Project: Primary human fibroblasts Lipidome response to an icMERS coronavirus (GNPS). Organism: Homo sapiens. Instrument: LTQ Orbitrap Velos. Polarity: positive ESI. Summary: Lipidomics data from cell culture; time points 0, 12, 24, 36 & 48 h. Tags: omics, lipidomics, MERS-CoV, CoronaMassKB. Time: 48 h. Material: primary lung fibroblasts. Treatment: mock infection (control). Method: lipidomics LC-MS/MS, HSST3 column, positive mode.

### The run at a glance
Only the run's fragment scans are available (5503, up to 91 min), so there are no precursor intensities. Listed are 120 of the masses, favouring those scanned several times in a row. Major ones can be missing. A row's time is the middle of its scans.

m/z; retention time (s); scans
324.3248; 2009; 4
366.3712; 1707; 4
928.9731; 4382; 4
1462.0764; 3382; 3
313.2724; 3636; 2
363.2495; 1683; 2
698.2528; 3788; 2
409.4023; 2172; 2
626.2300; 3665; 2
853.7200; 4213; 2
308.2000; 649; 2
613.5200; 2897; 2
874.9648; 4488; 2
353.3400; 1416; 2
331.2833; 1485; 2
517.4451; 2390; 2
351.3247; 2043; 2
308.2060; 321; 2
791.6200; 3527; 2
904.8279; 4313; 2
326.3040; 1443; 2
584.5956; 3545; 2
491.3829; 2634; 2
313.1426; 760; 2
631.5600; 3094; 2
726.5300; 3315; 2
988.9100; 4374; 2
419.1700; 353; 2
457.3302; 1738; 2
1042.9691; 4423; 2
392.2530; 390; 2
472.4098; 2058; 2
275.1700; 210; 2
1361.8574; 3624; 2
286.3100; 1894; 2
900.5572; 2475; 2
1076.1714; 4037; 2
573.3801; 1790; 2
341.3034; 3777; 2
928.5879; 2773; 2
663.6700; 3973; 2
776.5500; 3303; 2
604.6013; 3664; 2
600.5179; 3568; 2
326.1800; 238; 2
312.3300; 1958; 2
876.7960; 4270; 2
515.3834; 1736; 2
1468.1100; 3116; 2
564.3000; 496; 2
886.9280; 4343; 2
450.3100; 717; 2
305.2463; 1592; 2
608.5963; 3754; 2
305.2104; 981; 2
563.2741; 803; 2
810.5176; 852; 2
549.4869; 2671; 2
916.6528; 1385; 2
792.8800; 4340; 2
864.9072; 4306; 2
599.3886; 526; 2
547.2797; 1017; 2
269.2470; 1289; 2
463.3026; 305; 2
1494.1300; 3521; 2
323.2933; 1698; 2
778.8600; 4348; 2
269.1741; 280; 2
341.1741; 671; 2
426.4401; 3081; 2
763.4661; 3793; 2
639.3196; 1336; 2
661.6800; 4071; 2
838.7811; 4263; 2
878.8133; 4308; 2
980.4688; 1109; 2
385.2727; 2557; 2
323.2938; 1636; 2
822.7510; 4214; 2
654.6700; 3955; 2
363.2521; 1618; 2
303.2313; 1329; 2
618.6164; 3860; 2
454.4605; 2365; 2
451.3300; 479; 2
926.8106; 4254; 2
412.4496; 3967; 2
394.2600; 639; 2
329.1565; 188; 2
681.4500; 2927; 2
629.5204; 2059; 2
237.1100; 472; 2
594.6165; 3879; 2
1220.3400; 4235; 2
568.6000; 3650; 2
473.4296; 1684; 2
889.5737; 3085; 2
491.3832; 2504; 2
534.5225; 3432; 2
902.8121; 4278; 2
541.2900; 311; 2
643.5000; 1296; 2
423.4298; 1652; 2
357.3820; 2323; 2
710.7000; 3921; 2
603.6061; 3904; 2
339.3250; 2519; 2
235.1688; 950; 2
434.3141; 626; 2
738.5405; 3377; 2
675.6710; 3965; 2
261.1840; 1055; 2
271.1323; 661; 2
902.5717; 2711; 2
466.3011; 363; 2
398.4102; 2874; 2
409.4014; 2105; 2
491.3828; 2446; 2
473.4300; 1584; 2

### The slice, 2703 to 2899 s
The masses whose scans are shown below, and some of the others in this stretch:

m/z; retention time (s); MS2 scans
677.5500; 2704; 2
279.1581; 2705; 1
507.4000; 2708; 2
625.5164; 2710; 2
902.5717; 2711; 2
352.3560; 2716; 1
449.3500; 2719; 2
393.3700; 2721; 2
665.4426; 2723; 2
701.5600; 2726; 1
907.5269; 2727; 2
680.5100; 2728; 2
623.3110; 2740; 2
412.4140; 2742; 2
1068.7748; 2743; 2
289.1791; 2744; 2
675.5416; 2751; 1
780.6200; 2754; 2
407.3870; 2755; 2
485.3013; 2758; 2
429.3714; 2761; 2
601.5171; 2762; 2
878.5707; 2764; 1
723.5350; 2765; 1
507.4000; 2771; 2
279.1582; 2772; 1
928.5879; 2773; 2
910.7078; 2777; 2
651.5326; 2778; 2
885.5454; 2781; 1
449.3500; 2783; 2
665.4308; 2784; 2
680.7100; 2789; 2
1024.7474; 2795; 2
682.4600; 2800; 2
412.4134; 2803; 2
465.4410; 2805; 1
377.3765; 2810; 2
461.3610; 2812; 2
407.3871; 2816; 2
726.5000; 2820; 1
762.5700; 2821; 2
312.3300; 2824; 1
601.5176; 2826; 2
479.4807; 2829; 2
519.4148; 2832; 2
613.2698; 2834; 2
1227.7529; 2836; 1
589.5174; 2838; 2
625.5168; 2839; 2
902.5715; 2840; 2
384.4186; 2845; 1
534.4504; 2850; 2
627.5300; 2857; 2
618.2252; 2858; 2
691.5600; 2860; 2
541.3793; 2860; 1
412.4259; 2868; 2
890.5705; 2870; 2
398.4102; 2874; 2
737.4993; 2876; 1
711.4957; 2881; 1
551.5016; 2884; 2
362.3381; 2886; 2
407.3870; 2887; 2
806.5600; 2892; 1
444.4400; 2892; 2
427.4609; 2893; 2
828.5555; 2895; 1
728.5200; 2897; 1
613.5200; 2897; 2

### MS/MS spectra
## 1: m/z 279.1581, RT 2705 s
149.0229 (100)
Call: Tentative: Dibutyl phthalate (C16H22O4, [M+H]+), CCCCOC(=O)c1ccccc1C(=O)OCCCC, or a close isomer.
Annotated peaks: 149.0229 C8H5O3+

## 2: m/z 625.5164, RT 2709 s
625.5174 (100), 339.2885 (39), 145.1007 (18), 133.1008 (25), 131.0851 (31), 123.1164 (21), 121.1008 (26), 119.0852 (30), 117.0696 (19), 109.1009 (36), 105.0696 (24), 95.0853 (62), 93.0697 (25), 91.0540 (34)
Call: Likely formula C41H70O5 ([M+H-H2O]+, ion C41H69O4+). Confidence 0.98. Class: Glycerolipids.
Annotated peaks: 625.5174 C41H69O4+ precursor; 339.2885 C21H39O3+; 145.1007 C11H13+; 133.1008 C10H13+; 131.0851 C10H11+; 123.1164 C9H15+; 121.1008 C9H13+; 119.0852 C9H11+; 117.0696 C9H9+; 109.1009 C8H13+; 105.0696 C8H9+; 95.0853 C7H11+; 93.0697 C7H9+; 91.0540 C7H7+

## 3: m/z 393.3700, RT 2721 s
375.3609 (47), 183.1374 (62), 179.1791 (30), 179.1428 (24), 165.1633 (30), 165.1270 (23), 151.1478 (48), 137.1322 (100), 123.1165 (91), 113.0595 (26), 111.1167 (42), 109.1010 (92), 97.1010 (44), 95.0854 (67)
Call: Best ion formula, uncertain: C26H49O2+. Confidence 0.82.
Annotated peaks: 375.3609 C26H47O+; 183.1374 C11H19O2+; 179.1791 C13H23+; 179.1428 C12H19O+; 165.1633 C12H21+; 165.1270 C11H17O+; 151.1478 C11H19+; 137.1322 C10H17+; 123.1165 C9H15+; 113.0595 C6H9O2+; 111.1167 C8H15+; 109.1010 C8H13+; 97.1010 C7H13+; 95.0854 C7H11+

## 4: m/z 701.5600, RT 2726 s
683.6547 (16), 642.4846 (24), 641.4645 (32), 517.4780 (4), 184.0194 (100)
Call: Best ion formula, uncertain: C39H78N2O6P+. A better scan would help confirm this.

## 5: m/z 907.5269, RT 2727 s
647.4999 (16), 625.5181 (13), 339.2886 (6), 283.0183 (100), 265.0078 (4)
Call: Likely formula C47H81O13P ([M+Na]+, ion C47H81NaO13P+). Confidence 0.98.
Annotated peaks: 339.2886 C21H39O3+; 283.0183 C6H13NaO9P+; 265.0078 C6H11NaO8P+

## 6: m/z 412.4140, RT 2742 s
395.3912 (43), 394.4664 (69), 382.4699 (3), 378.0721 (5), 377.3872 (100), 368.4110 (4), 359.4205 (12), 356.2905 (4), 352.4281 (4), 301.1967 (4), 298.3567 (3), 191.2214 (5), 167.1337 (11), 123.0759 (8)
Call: Best ion formula, uncertain: C26H54NO2+. Much of the strong signal is not assigned to this ion.

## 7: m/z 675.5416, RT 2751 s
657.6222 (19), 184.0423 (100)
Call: Best ion formula, uncertain: C37H76N2O6P+. Confidence 0.62.

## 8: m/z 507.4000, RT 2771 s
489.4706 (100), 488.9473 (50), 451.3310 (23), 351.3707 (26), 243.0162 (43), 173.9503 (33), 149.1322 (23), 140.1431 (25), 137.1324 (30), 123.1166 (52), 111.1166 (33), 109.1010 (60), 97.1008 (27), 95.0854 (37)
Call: By mass alone: 149.1322 C11H17+, 140.1431 C9H18N+, 137.1324 C10H17+, 123.1166 C9H15+, 111.1166 C8H15+, 109.1010 C8H13+, 97.1008 C7H13+, 95.0854 C7H11+.

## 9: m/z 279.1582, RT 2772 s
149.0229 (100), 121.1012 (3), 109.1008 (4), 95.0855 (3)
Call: Formula C16H22O4, ion [M+H]+. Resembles Dibutyl phthalate (O(CCCC)C(=O)c1ccccc1C(=O)OCCCC) but not peak for peak; possibly an isomer. Belongs to Benzenoids / Benzene and substituted derivatives.
Annotated peaks: 149.0229 C8H5O3+; 121.1012 C9H13+; 109.1008 C8H13+; 95.0855 C7H11+

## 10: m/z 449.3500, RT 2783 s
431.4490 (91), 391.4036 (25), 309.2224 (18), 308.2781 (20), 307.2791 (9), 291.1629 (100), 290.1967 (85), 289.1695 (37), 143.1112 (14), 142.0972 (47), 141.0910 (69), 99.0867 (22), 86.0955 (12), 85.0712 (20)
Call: By mass alone: 141.0910 C8H13O2+, 86.0955 C5H12N+.

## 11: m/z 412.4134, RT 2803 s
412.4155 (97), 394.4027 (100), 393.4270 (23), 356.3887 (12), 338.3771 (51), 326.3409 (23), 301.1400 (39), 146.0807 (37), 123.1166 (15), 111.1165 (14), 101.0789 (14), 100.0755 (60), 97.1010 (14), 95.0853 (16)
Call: Best ion formula, uncertain: C26H54NO2+. A better scan would help confirm this. Confidence 0.84.
Annotated peaks: 412.4155 C26H54NO2+ precursor; 394.4027 C26H52NO+; 356.3887 C23H50NO+; 338.3771 C23H48N+; 326.3409 C21H44NO+; 123.1166 C9H15+; 111.1165 C8H15+; 100.0755 C5H10NO+; 97.1010 C7H13+; 95.0853 C7H11+

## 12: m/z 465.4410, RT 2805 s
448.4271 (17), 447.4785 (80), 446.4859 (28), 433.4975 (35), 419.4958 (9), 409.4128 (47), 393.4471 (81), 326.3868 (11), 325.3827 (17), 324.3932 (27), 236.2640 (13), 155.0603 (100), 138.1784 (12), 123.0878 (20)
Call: Best ion formula, uncertain: C29H57N2O2+. This ion alone may not settle the call.

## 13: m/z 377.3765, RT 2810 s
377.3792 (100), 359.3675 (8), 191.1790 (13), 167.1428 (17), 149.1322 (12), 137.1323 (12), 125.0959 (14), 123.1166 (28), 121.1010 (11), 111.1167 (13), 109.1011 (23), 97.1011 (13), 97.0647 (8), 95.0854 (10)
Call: Best ion formula, uncertain: C26H49O+. Confidence 0.81.
Annotated peaks: 377.3792 C26H49O+ precursor; 359.3675 C26H47+; 191.1790 C14H23+; 167.1428 C11H19O+; 149.1322 C11H17+; 137.1323 C10H17+; 125.0959 C8H13O+; 123.1166 C9H15+; 121.1010 C9H13+; 111.1167 C8H15+; 109.1011 C8H13+; 97.1011 C7H13+; 97.0647 C6H9O+; 95.0854 C7H11+

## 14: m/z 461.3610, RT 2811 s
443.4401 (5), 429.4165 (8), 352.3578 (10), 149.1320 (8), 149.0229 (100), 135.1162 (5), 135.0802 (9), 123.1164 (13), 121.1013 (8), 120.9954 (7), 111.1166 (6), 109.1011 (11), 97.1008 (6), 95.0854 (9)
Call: Likely formula C29H48O4 ([M+H]+, ion C29H49O4+). Confidence 0.83. Class: Benzene and substituted derivatives.
Annotated peaks: 149.1320 C11H17+; 149.0229 C8H5O3+; 135.1162 C10H15+; 135.0802 C9H11O+; 123.1164 C9H15+; 121.1013 C9H13+; 111.1166 C8H15+; 109.1011 C8H13+; 97.1008 C7H13+; 95.0854 C7H11+
Chance of each structure for C29H48O4 [M+H]+: 1-O-decyl 2-O-undecyl benzene-1,2-dicarboxylate, CCCCCCCCCCCOC(=O)c1ccccc1C(=O)OCCCCCCCCCC, p=0.19; 2-henicosoxycarbonylbenzoic acid, CCCCCCCCCCCCCCCCCCCCCOC(=O)c1ccccc1C(=O)O, p=0.07; 1-O-decyl 2-O-(9-methyldecyl) benzene-1,2-dicarboxylate, CCCCCCCCCCOC(=O)c1ccccc1C(=O)OCCCCCCCCC(C)C, p=0.03; none of these, p=0.71

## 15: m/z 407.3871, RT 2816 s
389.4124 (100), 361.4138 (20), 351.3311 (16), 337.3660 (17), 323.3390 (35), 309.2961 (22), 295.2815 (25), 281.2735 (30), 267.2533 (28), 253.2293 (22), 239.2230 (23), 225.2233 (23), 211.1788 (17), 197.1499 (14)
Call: Ion formula C27H51O2+; adduct and structure open. A better scan would help confirm this. Much of the strong signal is not assigned to this ion.

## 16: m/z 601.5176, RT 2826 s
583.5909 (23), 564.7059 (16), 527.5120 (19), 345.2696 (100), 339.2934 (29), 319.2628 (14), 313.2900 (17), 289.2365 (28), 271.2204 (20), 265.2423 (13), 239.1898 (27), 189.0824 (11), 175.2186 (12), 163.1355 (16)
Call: Best ion formula, uncertain: C39H69O4+. Much of the strong signal is not assigned to this ion.

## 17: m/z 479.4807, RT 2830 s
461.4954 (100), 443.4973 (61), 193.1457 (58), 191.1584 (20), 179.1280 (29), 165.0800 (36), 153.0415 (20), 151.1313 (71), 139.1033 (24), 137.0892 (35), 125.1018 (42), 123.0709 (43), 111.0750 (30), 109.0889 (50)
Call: Best ion formula, uncertain: C32H63O2+. A better scan would help confirm this. Much of the strong signal is not assigned to this ion.

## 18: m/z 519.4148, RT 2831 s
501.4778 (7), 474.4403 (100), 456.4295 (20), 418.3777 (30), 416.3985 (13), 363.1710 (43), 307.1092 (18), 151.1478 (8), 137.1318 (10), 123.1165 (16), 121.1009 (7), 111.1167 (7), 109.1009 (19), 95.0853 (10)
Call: By mass alone: 151.1478 C11H19+, 137.1318 C10H17+, 123.1165 C9H15+, 121.1009 C9H13+, 111.1167 C8H15+, 109.1009 C8H13+, 95.0853 C7H11+.

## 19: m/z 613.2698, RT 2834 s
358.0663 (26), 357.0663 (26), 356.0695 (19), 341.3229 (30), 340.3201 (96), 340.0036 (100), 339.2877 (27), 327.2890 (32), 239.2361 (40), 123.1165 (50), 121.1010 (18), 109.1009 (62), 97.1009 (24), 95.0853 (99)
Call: By mass alone: 123.1165 C9H15+, 121.1010 C9H13+, 109.1009 C8H13+, 97.1009 C7H13+, 95.0853 C7H11+.

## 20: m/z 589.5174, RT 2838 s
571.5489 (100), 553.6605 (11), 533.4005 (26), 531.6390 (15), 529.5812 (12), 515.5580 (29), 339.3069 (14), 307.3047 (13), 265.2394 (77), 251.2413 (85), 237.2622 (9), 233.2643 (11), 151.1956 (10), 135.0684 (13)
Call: Best ion formula, uncertain: C38H69O4+. Much of the strong signal is not assigned to this ion.

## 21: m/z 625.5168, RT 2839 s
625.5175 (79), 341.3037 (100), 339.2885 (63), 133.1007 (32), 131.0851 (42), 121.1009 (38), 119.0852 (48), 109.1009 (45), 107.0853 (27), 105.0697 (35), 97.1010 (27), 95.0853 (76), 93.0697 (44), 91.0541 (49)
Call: Likely formula C41H70O5 ([M+H-H2O]+, ion C41H69O4+). Confidence 0.96. Class: Glycerolipids.
Annotated peaks: 625.5175 C41H69O4+ precursor; 341.3037 C21H41O3+; 339.2885 C21H39O3+; 133.1007 C10H13+; 131.0851 C10H11+; 121.1009 C9H13+; 119.0852 C9H11+; 109.1009 C8H13+; 107.0853 C8H11+; 105.0697 C8H9+; 97.1010 C7H13+; 95.0853 C7H11+; 93.0697 C7H9+; 91.0541 C7H7+

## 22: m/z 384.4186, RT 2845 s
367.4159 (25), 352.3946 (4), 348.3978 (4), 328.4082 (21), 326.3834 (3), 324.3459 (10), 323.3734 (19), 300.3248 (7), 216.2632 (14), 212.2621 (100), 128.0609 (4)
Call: Best ion formula, uncertain: C25H54NO+. Much of the strong signal is not assigned to this ion.

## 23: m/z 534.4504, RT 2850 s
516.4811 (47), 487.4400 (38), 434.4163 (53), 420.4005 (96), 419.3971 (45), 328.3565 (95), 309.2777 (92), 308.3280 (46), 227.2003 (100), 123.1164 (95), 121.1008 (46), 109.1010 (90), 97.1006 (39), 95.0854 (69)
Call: By mass alone: 123.1164 C9H15+, 121.1008 C9H13+, 109.1010 C8H13+, 97.1006 C7H13+, 95.0854 C7H11+.

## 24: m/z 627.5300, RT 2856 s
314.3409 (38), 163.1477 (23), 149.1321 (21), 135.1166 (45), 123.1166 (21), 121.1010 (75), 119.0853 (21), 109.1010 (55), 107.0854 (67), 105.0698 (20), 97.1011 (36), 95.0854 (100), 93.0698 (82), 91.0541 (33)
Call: Likely formula C41H72O5 ([M+H-H2O]+, ion C41H71O4+). Confidence 0.98.
Annotated peaks: 163.1477 C12H19+; 149.1321 C11H17+; 135.1166 C10H15+; 123.1166 C9H15+; 121.1010 C9H13+; 119.0853 C9H11+; 109.1010 C8H13+; 107.0854 C8H11+; 105.0698 C8H9+; 97.1011 C7H13+; 95.0854 C7H11+; 93.0698 C7H9+; 91.0541 C7H7+

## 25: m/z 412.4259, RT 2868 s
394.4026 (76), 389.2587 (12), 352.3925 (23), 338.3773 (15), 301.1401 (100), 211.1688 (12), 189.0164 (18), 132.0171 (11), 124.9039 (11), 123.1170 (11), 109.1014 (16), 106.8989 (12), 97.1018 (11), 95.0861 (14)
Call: By mass alone: 123.1170 C9H15+, 109.1014 C8H13+, 97.1018 C7H13+, 95.0861 C7H11+.

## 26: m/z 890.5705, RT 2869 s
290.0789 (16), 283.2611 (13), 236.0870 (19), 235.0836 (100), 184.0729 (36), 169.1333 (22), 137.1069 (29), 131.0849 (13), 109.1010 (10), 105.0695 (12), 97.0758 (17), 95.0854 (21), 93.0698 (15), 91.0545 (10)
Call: By mass alone: 137.1069 C8H13N2+, 131.0849 C10H11+, 109.1010 C8H13+, 105.0695 C8H9+, 97.0758 C5H9N2+, 95.0854 C7H11+, 93.0698 C7H9+, 91.0545 C7H7+.

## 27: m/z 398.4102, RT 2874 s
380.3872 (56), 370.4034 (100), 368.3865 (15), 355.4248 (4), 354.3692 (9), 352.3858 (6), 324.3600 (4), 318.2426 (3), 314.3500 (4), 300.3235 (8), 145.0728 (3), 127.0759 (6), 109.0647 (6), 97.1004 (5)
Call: By mass alone: 127.0759 C7H11O2+, 109.0647 C7H9O+, 97.1004 C7H13+.

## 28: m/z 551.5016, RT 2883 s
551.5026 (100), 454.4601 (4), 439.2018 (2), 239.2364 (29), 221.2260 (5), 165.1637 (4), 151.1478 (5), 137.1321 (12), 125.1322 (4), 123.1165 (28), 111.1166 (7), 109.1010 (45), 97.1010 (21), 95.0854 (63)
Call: Ion formula C35H67O4+; adduct and structure open. Confidence 1.00. Class: Glycerolipids.
Annotated peaks: 551.5026 C35H67O4+ precursor; 239.2364 C16H31O+; 221.2260 C16H29+; 165.1637 C12H21+; 151.1478 C11H19+; 137.1321 C10H17+; 125.1322 C9H17+; 123.1165 C9H15+; 111.1166 C8H15+; 109.1010 C8H13+; 97.1010 C7H13+; 95.0854 C7H11+

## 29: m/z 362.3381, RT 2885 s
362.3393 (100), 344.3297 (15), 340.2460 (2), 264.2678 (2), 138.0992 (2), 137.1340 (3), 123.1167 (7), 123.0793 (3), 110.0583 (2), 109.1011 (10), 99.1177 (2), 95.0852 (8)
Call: By mass alone: 123.1167 C9H15+, 109.1011 C8H13+, 95.0852 C7H11+. Formula candidates: C22H45NNaO+ 0.28.

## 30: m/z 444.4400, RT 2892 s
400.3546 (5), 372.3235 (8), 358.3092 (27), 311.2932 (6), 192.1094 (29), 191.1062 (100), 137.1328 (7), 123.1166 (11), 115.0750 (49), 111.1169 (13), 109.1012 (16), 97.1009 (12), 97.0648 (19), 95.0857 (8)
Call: Best ion formula, uncertain: C27H58NO3+. A better scan would help confirm this.

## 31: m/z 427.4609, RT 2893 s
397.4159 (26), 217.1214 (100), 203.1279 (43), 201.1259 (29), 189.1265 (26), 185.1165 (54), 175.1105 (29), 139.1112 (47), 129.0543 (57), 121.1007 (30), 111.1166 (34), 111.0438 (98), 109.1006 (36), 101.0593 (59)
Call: By mass alone: 121.1007 C9H13+, 111.1166 C8H15+, 109.1006 C8H13+.

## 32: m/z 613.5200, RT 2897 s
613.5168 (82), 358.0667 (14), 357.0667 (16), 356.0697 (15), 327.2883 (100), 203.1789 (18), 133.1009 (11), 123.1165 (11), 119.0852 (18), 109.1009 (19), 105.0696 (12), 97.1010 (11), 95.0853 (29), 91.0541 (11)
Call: Best ion formula, uncertain: C40H69O4+.
Annotated peaks: 613.5168 C40H69O4+ precursor; 327.2883 C20H39O3+; 203.1789 C15H23+; 133.1009 C10H13+; 123.1165 C9H15+; 119.0852 C9H11+; 109.1009 C8H13+; 105.0696 C8H9+; 97.1010 C7H13+; 95.0853 C7H11+; 91.0541 C7H7+

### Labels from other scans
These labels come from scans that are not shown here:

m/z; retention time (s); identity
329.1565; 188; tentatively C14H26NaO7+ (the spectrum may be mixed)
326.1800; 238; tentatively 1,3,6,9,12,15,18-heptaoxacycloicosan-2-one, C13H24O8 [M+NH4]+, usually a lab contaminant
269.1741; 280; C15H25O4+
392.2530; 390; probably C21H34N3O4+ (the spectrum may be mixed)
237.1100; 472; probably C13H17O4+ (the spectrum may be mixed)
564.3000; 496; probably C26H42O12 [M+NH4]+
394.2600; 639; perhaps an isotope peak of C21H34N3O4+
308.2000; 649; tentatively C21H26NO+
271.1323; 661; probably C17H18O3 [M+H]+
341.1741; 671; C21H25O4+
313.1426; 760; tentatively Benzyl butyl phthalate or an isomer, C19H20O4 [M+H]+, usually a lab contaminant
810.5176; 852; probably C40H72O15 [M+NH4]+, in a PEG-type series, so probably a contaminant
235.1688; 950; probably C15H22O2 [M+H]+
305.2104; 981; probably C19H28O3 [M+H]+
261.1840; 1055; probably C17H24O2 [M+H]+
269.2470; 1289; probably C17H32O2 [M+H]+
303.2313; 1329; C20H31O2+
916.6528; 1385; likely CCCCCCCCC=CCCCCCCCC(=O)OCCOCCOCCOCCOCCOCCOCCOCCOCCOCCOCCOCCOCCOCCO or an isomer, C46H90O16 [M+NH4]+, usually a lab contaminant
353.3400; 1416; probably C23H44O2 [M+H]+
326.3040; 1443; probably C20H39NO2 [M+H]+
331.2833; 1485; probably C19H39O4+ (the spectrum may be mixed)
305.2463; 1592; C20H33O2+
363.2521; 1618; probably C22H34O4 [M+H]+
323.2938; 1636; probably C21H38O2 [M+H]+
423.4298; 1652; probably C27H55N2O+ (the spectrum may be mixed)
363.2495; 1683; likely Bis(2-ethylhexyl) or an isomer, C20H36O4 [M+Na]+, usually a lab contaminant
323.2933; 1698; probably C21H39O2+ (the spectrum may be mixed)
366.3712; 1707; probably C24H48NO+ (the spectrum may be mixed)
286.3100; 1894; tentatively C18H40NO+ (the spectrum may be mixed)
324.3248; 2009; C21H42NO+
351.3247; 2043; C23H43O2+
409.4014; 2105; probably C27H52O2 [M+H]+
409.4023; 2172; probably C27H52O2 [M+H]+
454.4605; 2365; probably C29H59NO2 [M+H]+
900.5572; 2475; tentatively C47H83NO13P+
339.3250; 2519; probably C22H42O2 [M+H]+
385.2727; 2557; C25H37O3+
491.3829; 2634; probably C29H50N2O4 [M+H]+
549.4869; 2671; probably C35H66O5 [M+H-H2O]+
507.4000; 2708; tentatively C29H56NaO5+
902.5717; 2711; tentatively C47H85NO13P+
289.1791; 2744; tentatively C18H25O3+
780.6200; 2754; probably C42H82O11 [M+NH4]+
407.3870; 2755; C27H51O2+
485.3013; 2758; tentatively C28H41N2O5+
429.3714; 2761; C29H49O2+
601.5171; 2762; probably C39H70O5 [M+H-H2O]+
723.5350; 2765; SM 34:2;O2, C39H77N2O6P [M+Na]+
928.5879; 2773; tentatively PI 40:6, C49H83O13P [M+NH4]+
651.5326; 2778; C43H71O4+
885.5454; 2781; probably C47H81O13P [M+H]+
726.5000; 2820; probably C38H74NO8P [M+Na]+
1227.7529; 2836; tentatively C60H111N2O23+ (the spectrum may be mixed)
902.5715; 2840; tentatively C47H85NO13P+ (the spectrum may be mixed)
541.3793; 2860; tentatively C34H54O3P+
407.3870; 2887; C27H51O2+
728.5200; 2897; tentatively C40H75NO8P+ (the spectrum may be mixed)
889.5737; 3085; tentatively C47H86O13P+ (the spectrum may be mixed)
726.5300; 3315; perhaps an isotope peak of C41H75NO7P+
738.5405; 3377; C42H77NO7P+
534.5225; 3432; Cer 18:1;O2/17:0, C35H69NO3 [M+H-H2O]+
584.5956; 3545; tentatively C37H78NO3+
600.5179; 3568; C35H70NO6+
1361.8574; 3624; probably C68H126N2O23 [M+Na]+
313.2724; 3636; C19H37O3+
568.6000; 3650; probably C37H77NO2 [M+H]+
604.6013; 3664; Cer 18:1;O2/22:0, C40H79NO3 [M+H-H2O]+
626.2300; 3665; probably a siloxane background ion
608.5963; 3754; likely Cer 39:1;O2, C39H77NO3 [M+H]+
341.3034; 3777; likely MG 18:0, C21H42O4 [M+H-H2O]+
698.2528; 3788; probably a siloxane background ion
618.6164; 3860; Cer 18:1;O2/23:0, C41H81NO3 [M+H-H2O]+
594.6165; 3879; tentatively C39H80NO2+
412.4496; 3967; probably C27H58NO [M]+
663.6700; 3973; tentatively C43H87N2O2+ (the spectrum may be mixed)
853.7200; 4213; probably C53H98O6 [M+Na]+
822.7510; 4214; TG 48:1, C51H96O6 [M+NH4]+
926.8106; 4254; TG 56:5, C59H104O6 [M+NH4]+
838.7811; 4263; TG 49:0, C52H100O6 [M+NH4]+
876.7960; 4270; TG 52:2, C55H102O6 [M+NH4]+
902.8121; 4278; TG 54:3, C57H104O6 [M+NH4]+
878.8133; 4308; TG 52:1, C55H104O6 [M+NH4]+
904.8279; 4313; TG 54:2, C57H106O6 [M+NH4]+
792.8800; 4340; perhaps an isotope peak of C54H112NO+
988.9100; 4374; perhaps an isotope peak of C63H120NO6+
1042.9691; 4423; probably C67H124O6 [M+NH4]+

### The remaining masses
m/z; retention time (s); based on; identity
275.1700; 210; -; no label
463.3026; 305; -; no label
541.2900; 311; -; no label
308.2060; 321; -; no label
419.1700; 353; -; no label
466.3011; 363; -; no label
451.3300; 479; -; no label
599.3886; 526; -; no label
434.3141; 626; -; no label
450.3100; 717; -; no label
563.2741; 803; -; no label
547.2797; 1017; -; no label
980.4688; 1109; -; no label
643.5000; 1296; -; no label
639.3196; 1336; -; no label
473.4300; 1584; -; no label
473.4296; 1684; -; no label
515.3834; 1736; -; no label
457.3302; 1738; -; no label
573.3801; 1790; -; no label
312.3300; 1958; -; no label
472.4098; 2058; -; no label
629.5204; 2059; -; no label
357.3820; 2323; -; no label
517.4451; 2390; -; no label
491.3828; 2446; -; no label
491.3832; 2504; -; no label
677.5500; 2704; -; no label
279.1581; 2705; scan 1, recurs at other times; tentatively Dibutyl phthalate or an isomer, C16H22O4 [M+H]+, usually a lab contaminant (perhaps background, or a peak's tail)
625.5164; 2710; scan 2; probably C41H70O5 [M+H-H2O]+
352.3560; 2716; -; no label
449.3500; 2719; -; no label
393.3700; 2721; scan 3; tentatively C26H49O2+
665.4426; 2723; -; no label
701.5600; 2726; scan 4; tentatively C39H78N2O6P+
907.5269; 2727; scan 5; probably C47H81O13P [M+Na]+
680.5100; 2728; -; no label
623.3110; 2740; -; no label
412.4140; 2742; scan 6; tentatively C26H54NO2+ (the spectrum may be mixed)
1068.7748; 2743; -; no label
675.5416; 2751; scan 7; tentatively C37H76N2O6P+
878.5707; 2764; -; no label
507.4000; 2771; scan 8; no label
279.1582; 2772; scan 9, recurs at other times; tentatively Dibutyl phthalate or an isomer, C16H22O4 [M+H]+, usually a lab contaminant (perhaps background, or a peak's tail)
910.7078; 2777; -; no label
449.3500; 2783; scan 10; no label
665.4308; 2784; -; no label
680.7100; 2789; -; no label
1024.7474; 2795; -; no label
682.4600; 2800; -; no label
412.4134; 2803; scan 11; tentatively C26H54NO2+
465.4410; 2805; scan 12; tentatively C29H57N2O2+
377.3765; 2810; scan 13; tentatively C26H49O+
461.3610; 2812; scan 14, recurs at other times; probably C29H48O4 [M+H]+ (perhaps background, or a peak's tail)
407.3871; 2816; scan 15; probably C27H51O2+ (the spectrum may be mixed)
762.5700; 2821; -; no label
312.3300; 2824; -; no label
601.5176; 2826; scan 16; tentatively C39H69O4+ (the spectrum may be mixed)
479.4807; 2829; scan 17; tentatively C32H63O2+ (the spectrum may be mixed)
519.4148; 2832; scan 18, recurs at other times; no label (perhaps background, or a peak's tail)
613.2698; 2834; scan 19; no label
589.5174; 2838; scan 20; tentatively C38H69O4+ (the spectrum may be mixed)
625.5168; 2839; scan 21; probably C41H70O5 [M+H-H2O]+
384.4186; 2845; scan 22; tentatively C25H54NO+ (the spectrum may be mixed)
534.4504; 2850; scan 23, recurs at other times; no label (perhaps background, or a peak's tail)
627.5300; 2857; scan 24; probably C41H72O5 [M+H-H2O]+
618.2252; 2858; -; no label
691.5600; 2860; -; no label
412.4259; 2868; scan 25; no label
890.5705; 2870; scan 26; no label
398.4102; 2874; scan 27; no label
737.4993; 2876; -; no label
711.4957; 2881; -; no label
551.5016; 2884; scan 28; C35H67O4+
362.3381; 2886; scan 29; no label
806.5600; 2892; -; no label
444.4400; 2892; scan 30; tentatively C27H58NO3+
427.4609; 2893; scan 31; no label
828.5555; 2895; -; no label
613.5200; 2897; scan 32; tentatively C40H69O4+
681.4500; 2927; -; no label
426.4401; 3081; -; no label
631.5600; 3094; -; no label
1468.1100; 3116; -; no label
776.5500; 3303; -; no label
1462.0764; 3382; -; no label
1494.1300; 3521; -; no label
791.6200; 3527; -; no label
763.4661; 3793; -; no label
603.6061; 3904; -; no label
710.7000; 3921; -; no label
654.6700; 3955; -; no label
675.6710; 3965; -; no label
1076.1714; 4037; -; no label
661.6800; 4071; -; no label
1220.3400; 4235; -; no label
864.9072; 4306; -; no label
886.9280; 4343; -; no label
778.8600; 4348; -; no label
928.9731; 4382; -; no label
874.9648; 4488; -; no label